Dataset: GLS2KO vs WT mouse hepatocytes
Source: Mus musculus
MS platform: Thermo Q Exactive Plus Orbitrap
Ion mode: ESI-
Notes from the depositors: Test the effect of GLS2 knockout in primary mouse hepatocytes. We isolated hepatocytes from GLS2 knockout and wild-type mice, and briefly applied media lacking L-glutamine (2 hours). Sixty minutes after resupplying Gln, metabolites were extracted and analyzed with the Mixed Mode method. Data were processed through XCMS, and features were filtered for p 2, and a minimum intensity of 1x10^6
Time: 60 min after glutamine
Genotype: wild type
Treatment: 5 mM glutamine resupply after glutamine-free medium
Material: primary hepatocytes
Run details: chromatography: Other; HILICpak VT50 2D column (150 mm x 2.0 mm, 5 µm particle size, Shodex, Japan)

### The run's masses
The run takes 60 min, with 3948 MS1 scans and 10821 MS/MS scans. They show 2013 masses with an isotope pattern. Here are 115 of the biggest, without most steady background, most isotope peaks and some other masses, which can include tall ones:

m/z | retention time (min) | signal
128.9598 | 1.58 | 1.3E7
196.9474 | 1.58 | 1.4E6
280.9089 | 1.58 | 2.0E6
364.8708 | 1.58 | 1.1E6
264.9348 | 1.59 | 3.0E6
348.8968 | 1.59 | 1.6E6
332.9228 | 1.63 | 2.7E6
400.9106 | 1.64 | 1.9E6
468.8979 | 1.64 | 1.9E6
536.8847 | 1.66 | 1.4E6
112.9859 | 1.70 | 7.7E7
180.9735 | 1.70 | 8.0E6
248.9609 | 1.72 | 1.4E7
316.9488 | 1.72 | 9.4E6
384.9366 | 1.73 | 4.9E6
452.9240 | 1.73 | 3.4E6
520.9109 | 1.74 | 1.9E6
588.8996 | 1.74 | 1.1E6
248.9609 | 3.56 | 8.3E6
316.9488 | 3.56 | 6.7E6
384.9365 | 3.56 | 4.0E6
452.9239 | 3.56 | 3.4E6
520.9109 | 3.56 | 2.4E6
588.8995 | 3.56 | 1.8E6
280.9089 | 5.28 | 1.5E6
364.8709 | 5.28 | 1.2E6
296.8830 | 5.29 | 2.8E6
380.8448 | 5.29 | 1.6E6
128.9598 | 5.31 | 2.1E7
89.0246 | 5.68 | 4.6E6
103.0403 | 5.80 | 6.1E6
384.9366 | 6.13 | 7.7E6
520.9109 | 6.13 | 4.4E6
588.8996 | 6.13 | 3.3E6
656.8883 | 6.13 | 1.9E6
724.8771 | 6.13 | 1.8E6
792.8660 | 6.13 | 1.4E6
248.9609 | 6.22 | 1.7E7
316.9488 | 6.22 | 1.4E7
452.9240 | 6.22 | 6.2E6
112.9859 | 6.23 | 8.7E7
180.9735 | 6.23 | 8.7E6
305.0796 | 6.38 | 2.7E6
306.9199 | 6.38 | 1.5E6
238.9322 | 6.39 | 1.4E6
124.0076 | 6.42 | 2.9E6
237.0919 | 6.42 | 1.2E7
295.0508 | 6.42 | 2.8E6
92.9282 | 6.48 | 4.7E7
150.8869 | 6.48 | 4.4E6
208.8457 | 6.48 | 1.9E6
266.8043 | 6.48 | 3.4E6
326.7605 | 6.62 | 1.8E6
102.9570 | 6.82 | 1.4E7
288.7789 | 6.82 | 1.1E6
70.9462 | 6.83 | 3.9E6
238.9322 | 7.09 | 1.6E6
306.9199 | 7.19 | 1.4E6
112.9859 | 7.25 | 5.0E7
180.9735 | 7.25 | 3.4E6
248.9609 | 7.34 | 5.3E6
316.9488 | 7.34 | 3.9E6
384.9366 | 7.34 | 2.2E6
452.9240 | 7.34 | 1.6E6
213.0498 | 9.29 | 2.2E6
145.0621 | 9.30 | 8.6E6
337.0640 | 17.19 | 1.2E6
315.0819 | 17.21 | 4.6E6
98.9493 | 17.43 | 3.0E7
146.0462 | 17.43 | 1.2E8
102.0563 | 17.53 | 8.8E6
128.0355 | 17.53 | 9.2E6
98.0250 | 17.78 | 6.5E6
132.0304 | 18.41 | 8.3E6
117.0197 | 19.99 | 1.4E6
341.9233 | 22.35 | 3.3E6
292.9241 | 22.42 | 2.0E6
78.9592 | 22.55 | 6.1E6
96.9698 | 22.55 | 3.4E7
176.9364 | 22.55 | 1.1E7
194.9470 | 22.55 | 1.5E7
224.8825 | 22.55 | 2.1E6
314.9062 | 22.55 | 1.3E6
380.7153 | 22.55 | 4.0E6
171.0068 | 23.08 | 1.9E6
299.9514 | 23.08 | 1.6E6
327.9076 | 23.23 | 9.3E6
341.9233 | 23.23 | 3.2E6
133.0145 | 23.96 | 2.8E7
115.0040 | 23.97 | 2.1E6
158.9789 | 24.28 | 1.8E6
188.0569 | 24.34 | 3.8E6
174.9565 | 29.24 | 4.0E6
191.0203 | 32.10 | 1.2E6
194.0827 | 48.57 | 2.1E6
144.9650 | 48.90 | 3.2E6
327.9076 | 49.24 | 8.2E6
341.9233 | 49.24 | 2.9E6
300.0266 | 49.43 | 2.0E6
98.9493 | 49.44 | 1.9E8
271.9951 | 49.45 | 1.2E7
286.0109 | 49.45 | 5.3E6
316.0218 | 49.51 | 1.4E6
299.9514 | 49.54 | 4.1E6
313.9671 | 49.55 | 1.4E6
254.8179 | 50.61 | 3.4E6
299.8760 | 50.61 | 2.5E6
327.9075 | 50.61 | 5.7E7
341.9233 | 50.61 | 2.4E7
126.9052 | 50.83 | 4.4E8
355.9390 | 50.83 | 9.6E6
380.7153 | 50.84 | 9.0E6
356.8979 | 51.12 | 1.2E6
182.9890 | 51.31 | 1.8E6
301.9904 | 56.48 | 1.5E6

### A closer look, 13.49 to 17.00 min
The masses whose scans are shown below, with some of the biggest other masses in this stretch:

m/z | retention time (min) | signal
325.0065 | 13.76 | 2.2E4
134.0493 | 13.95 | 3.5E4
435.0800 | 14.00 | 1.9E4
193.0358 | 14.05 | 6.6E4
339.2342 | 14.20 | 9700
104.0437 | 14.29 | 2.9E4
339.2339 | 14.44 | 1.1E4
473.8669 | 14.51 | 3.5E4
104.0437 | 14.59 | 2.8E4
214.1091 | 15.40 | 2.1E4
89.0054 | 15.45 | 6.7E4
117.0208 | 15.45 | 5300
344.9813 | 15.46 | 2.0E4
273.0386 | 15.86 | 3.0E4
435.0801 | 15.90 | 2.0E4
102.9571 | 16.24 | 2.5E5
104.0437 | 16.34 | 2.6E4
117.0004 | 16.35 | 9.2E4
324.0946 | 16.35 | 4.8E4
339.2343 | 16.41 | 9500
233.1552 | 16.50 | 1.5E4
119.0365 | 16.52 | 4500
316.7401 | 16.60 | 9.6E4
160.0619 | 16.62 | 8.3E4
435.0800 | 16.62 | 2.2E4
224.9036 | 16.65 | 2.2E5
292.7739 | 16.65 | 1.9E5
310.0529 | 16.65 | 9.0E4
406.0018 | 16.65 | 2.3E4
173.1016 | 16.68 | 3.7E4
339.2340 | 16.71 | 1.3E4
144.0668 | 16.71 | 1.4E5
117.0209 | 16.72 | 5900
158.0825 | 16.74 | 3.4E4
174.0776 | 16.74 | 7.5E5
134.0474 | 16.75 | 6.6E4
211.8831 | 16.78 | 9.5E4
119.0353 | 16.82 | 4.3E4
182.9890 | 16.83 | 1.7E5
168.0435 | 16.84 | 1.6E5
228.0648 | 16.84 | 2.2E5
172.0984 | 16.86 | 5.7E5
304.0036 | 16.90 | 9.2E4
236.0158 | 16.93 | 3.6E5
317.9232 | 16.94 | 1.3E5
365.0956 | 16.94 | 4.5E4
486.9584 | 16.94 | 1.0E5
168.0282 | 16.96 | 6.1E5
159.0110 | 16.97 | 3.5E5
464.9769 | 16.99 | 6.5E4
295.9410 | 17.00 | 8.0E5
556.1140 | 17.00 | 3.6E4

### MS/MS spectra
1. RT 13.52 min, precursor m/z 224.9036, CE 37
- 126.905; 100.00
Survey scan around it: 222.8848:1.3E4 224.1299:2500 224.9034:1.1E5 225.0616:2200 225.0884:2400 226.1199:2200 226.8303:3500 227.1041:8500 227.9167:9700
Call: Reads as inorganic or metal-containing ion. Confidence 0.65.

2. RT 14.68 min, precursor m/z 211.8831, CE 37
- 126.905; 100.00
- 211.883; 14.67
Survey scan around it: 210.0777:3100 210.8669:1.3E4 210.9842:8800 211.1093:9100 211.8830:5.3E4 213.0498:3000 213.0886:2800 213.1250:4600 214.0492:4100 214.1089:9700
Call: Reads as inorganic or metal-containing ion. Confidence 0.65.

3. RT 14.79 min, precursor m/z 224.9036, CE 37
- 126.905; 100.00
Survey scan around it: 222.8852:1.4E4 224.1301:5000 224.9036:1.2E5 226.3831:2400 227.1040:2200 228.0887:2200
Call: Reads as inorganic or metal-containing ion. Confidence 0.65.

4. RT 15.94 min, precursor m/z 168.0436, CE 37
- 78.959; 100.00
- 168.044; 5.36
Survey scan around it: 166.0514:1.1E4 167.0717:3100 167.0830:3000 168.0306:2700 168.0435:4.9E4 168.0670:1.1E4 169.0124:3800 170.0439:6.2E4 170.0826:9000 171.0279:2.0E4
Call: Likely formula C4H12NO4P ([M-H]-, ion C4H11NO4P-). Confidence 0.98. Class: Organic phosphoric acids and derivatives.
Structure candidates for C4H12NO4P [M-H]-, most likely first:
- Demanyl phosphate, CN(C)CCOP(=O)(O)O 44%
- (2-amino-2-methylpropyl) dihydrogen phosphate, CC(C)(N)COP(=O)(O)O 4%
- other 52%

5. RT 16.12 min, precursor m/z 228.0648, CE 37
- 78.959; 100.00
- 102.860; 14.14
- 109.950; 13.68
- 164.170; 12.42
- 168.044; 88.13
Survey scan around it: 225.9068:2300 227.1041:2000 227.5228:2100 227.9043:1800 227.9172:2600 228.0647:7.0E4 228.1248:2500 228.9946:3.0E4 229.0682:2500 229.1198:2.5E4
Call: Comes out with scan 4, and together they fit one molecule, C4H12NO4P, as [M-H]- there and [M+CH3COO]- here. The ion is then C6H15NO6P-.

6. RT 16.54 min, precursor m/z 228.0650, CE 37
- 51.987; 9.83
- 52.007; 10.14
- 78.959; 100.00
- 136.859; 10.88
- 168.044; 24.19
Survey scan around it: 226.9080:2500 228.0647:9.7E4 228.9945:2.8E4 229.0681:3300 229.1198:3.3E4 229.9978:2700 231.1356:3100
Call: This mass peaks at the same time as that of scan 4, and the two masses fit one molecule, C4H12NO4P, as [M-H]- there and [M+CH3COO]- here. The ion is then C6H15NO6P-.

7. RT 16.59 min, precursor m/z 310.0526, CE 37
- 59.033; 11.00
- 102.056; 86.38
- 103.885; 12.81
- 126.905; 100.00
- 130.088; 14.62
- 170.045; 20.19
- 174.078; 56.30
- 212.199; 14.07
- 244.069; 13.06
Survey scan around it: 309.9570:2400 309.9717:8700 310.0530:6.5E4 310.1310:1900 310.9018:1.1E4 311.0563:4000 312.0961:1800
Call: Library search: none. Formula: undetermined.

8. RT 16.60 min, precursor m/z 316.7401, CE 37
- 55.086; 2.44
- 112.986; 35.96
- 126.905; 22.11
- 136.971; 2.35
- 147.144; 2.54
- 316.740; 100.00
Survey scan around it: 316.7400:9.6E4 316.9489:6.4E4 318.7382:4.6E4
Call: Reads as inorganic or metal-containing ion. Confidence 0.65.

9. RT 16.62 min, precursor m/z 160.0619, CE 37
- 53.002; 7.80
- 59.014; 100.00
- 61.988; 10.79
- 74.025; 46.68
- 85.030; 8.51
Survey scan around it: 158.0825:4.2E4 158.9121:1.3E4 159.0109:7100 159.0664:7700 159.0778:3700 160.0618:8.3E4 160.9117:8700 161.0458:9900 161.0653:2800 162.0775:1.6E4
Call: Composition C6H10NO4-; not identified further. Confidence 1.00.

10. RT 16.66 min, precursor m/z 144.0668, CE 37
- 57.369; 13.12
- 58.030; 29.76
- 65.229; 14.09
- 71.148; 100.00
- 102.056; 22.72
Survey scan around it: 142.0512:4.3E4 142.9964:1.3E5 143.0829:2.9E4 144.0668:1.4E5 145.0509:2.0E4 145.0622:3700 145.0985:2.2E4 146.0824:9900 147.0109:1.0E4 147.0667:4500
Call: [M-H]- of C6H11NO3; best candidate, uncertain: 4-acetamidobutanoate, CC(=O)NCCCC(=O)O. Much of the strong signal is not assigned to this ion.

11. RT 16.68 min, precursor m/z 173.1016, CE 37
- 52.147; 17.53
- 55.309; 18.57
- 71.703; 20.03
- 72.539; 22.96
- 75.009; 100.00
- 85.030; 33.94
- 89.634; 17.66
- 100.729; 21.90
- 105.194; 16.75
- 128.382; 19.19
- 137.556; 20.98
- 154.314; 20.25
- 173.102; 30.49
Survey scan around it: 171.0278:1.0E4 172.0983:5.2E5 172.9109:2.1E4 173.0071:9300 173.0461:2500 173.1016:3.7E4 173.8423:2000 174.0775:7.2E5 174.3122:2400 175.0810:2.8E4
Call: Composition C8H14NO3-; not identified further. What was isolated is the M+1 isotope of that ion.

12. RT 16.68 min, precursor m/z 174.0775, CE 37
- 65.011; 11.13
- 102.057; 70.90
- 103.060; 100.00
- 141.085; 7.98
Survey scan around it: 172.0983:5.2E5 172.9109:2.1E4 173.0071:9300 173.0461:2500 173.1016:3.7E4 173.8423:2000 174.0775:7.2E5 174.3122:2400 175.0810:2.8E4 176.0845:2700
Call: Likely formula C7H13NO4 ([M-H]-, ion C7H12NO4-). Much of the strong signal is not assigned to this ion.

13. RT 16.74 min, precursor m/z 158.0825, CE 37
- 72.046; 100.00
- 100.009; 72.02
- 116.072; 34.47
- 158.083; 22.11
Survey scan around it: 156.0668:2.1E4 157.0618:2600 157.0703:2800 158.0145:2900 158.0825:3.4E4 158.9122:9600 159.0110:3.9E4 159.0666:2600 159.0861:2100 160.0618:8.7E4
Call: Likely formula C7H13NO3 ([M-H]-, ion C7H12NO3-). Confidence 0.90.

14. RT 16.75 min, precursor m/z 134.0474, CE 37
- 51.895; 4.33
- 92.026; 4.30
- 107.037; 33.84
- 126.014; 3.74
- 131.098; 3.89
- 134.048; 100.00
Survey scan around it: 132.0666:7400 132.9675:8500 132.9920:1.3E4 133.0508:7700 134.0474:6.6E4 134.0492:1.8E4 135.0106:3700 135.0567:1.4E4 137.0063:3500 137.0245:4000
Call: Likely Adenine, Nc1nc[nH]c2ncnc1-2 (C5H5N5, [M-H]-). Confidence 0.90.
Structure candidates for C5H5N5 [M-H]-, most likely first:
- Adenine, Nc1nc[nH]c2ncnc1-2 90%
- other 10%

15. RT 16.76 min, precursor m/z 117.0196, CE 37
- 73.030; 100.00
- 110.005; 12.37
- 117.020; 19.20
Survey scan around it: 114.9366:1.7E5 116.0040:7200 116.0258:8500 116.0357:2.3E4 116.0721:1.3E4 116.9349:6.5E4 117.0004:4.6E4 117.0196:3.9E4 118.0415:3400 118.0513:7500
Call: Likely formula C4H6O4 ([M-H]-, ion C4H5O4-). A better scan would help confirm this. Confidence 0.90. The spectrum may be mixed.
Structure candidates for C4H6O4 [M-H]-, most likely first:
- Succinic acid, O=C(O)CCC(=O)O 39%
- CC(O)C(=O)C(=O)O 5%
- other 56%

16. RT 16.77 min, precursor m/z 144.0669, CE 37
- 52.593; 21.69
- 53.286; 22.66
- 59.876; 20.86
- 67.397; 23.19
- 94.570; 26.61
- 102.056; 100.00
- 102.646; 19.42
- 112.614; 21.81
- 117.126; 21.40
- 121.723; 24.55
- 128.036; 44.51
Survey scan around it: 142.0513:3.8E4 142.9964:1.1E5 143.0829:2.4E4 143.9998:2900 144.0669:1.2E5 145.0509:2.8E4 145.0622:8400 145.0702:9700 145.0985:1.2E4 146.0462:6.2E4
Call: Likely formula C6H11NO3 ([M-H]-, ion C6H10NO3-). Much of the strong signal is not assigned to this ion.

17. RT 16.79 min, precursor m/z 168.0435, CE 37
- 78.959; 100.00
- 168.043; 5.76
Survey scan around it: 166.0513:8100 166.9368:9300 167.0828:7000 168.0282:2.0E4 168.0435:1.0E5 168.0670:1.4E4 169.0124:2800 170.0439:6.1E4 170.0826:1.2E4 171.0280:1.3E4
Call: Likely formula C4H12NO4P ([M-H]-, ion C4H11NO4P-). Confidence 0.98.
Structure candidates for C4H12NO4P [M-H]-, most likely first:
- Demanyl phosphate, CN(C)CCOP(=O)(O)O 34%
- 3-aminobutan-2-yl dihydrogen phosphate, CC(N)C(C)OP(=O)(O)O 6%
- 2-aminoethyl ethyl hydrogen phosphate, CCOP(=O)(O)OCCN (in silico) 3%
- other 57%

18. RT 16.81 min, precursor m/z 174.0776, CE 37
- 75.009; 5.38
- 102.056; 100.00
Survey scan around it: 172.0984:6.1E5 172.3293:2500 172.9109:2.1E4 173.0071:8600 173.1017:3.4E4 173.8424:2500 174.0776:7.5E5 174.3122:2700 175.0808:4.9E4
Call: Likely formula C7H13NO4 ([M-H]-, ion C7H12NO4-). Confidence 0.98. Class: Carboxylic acids and derivatives.

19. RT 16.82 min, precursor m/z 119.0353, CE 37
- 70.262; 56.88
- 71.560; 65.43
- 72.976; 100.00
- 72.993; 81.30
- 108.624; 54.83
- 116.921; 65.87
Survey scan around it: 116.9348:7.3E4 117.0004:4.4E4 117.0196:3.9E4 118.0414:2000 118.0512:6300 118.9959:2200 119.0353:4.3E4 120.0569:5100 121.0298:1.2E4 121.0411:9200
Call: Best ion formula, uncertain: C4H7O4-. Much of the strong signal is not assigned to this ion.

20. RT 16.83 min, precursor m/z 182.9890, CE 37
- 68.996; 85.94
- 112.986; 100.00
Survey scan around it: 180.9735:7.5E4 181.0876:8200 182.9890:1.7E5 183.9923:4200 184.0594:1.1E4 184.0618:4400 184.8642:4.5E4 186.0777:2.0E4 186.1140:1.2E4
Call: Composition C3HF6O2-; not identified further. Confidence 0.98.

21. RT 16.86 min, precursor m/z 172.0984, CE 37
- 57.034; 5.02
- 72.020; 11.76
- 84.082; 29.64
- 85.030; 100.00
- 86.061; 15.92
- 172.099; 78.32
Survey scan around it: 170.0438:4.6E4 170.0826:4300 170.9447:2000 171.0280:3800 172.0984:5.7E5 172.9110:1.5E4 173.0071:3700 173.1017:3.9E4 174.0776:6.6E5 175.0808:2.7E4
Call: Likely formula C8H15NO3 ([M-H]-, ion C8H14NO3-). Confidence 0.98.
Structure candidates for C8H15NO3 [M-H]-, most likely first:
- CC(C)(C(=O)O)N1CCOCC1 33%
- other 67%

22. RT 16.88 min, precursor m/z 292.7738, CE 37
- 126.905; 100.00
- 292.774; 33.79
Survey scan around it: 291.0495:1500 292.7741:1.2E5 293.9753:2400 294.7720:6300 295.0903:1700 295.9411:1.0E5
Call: Reads as inorganic or metal-containing ion. Confidence 0.65.

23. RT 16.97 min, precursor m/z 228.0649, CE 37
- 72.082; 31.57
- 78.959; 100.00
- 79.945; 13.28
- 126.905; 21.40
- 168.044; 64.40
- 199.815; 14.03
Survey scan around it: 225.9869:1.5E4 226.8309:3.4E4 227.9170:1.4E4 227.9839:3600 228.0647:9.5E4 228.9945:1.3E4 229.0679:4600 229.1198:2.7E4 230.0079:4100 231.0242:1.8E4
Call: This mass peaks at the same time as that of scan 4, and together they fit one molecule, C4H12NO4P, as [M-H]- there and [M+CH3COO]- here. The ion is then C6H15NO6P-.

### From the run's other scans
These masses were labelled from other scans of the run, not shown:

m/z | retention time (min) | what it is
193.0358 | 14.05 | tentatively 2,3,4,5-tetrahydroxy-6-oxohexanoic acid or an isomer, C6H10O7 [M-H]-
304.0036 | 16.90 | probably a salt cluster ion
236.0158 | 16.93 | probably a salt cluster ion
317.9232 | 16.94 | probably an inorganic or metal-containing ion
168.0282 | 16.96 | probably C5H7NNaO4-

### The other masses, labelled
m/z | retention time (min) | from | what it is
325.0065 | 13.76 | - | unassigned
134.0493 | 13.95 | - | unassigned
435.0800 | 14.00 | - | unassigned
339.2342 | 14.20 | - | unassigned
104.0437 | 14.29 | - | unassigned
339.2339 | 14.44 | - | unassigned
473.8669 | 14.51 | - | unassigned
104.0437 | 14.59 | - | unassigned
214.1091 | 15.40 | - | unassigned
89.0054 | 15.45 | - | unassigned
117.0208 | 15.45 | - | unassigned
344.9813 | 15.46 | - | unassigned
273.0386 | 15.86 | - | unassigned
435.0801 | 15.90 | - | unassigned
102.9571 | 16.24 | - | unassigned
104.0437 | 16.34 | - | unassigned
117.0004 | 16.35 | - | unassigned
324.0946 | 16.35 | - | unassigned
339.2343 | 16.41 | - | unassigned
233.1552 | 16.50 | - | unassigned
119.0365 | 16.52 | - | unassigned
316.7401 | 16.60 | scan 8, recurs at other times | probably an inorganic or metal-containing ion (perhaps background, or a peak's tail)
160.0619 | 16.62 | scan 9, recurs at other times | C6H10NO4- (perhaps background, or a peak's tail)
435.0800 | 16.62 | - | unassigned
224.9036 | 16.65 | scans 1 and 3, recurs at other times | probably an inorganic or metal-containing ion (perhaps background, or a peak's tail)
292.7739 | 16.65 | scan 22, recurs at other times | probably an inorganic or metal-containing ion (perhaps background, or a peak's tail)
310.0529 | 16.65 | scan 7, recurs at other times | unassigned (perhaps background, or a peak's tail)
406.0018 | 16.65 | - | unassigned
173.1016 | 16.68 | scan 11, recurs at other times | perhaps an isotope peak of C8H14NO3- (perhaps background, or a peak's tail)
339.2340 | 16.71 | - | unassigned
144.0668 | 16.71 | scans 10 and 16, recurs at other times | tentatively 4-acetamidobutanoate, C6H11NO3 [M-H]- (the spectrum may be mixed) (perhaps background, or a peak's tail)
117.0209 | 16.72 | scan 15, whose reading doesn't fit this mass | unassigned
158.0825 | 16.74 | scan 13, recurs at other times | probably C7H13NO3 [M-H]- (perhaps background, or a peak's tail)
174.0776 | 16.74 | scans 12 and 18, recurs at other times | probably C7H13NO4 [M-H]- (the spectrum may be mixed) (perhaps background, or a peak's tail)
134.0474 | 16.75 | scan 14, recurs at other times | likely Adenine, C5H5N5 [M-H]- (perhaps background, or a peak's tail)
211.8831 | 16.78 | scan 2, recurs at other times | probably an inorganic or metal-containing ion (perhaps background, or a peak's tail)
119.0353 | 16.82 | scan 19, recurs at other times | tentatively C4H7O4- (the spectrum may be mixed) (perhaps background, or a peak's tail)
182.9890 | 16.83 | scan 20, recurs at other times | C3HF6O2- (perhaps background, or a peak's tail)
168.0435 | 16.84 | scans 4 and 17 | probably C4H12NO4P [M-H]-
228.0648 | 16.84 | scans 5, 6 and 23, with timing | probably [M+CH3COO]- of the molecule that gives 168.0435 (C4H12NO4P)
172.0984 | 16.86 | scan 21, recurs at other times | probably C8H15NO3 [M-H]- (perhaps background, or a peak's tail)
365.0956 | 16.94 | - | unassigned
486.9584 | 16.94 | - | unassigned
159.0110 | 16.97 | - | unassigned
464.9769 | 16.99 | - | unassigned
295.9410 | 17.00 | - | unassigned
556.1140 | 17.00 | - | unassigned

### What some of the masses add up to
- At 16.84 min, 2 masses probably come from one molecule, C4H12NO4P: 168.0435 [M-H]- and 228.0648 [M+CH3COO]-.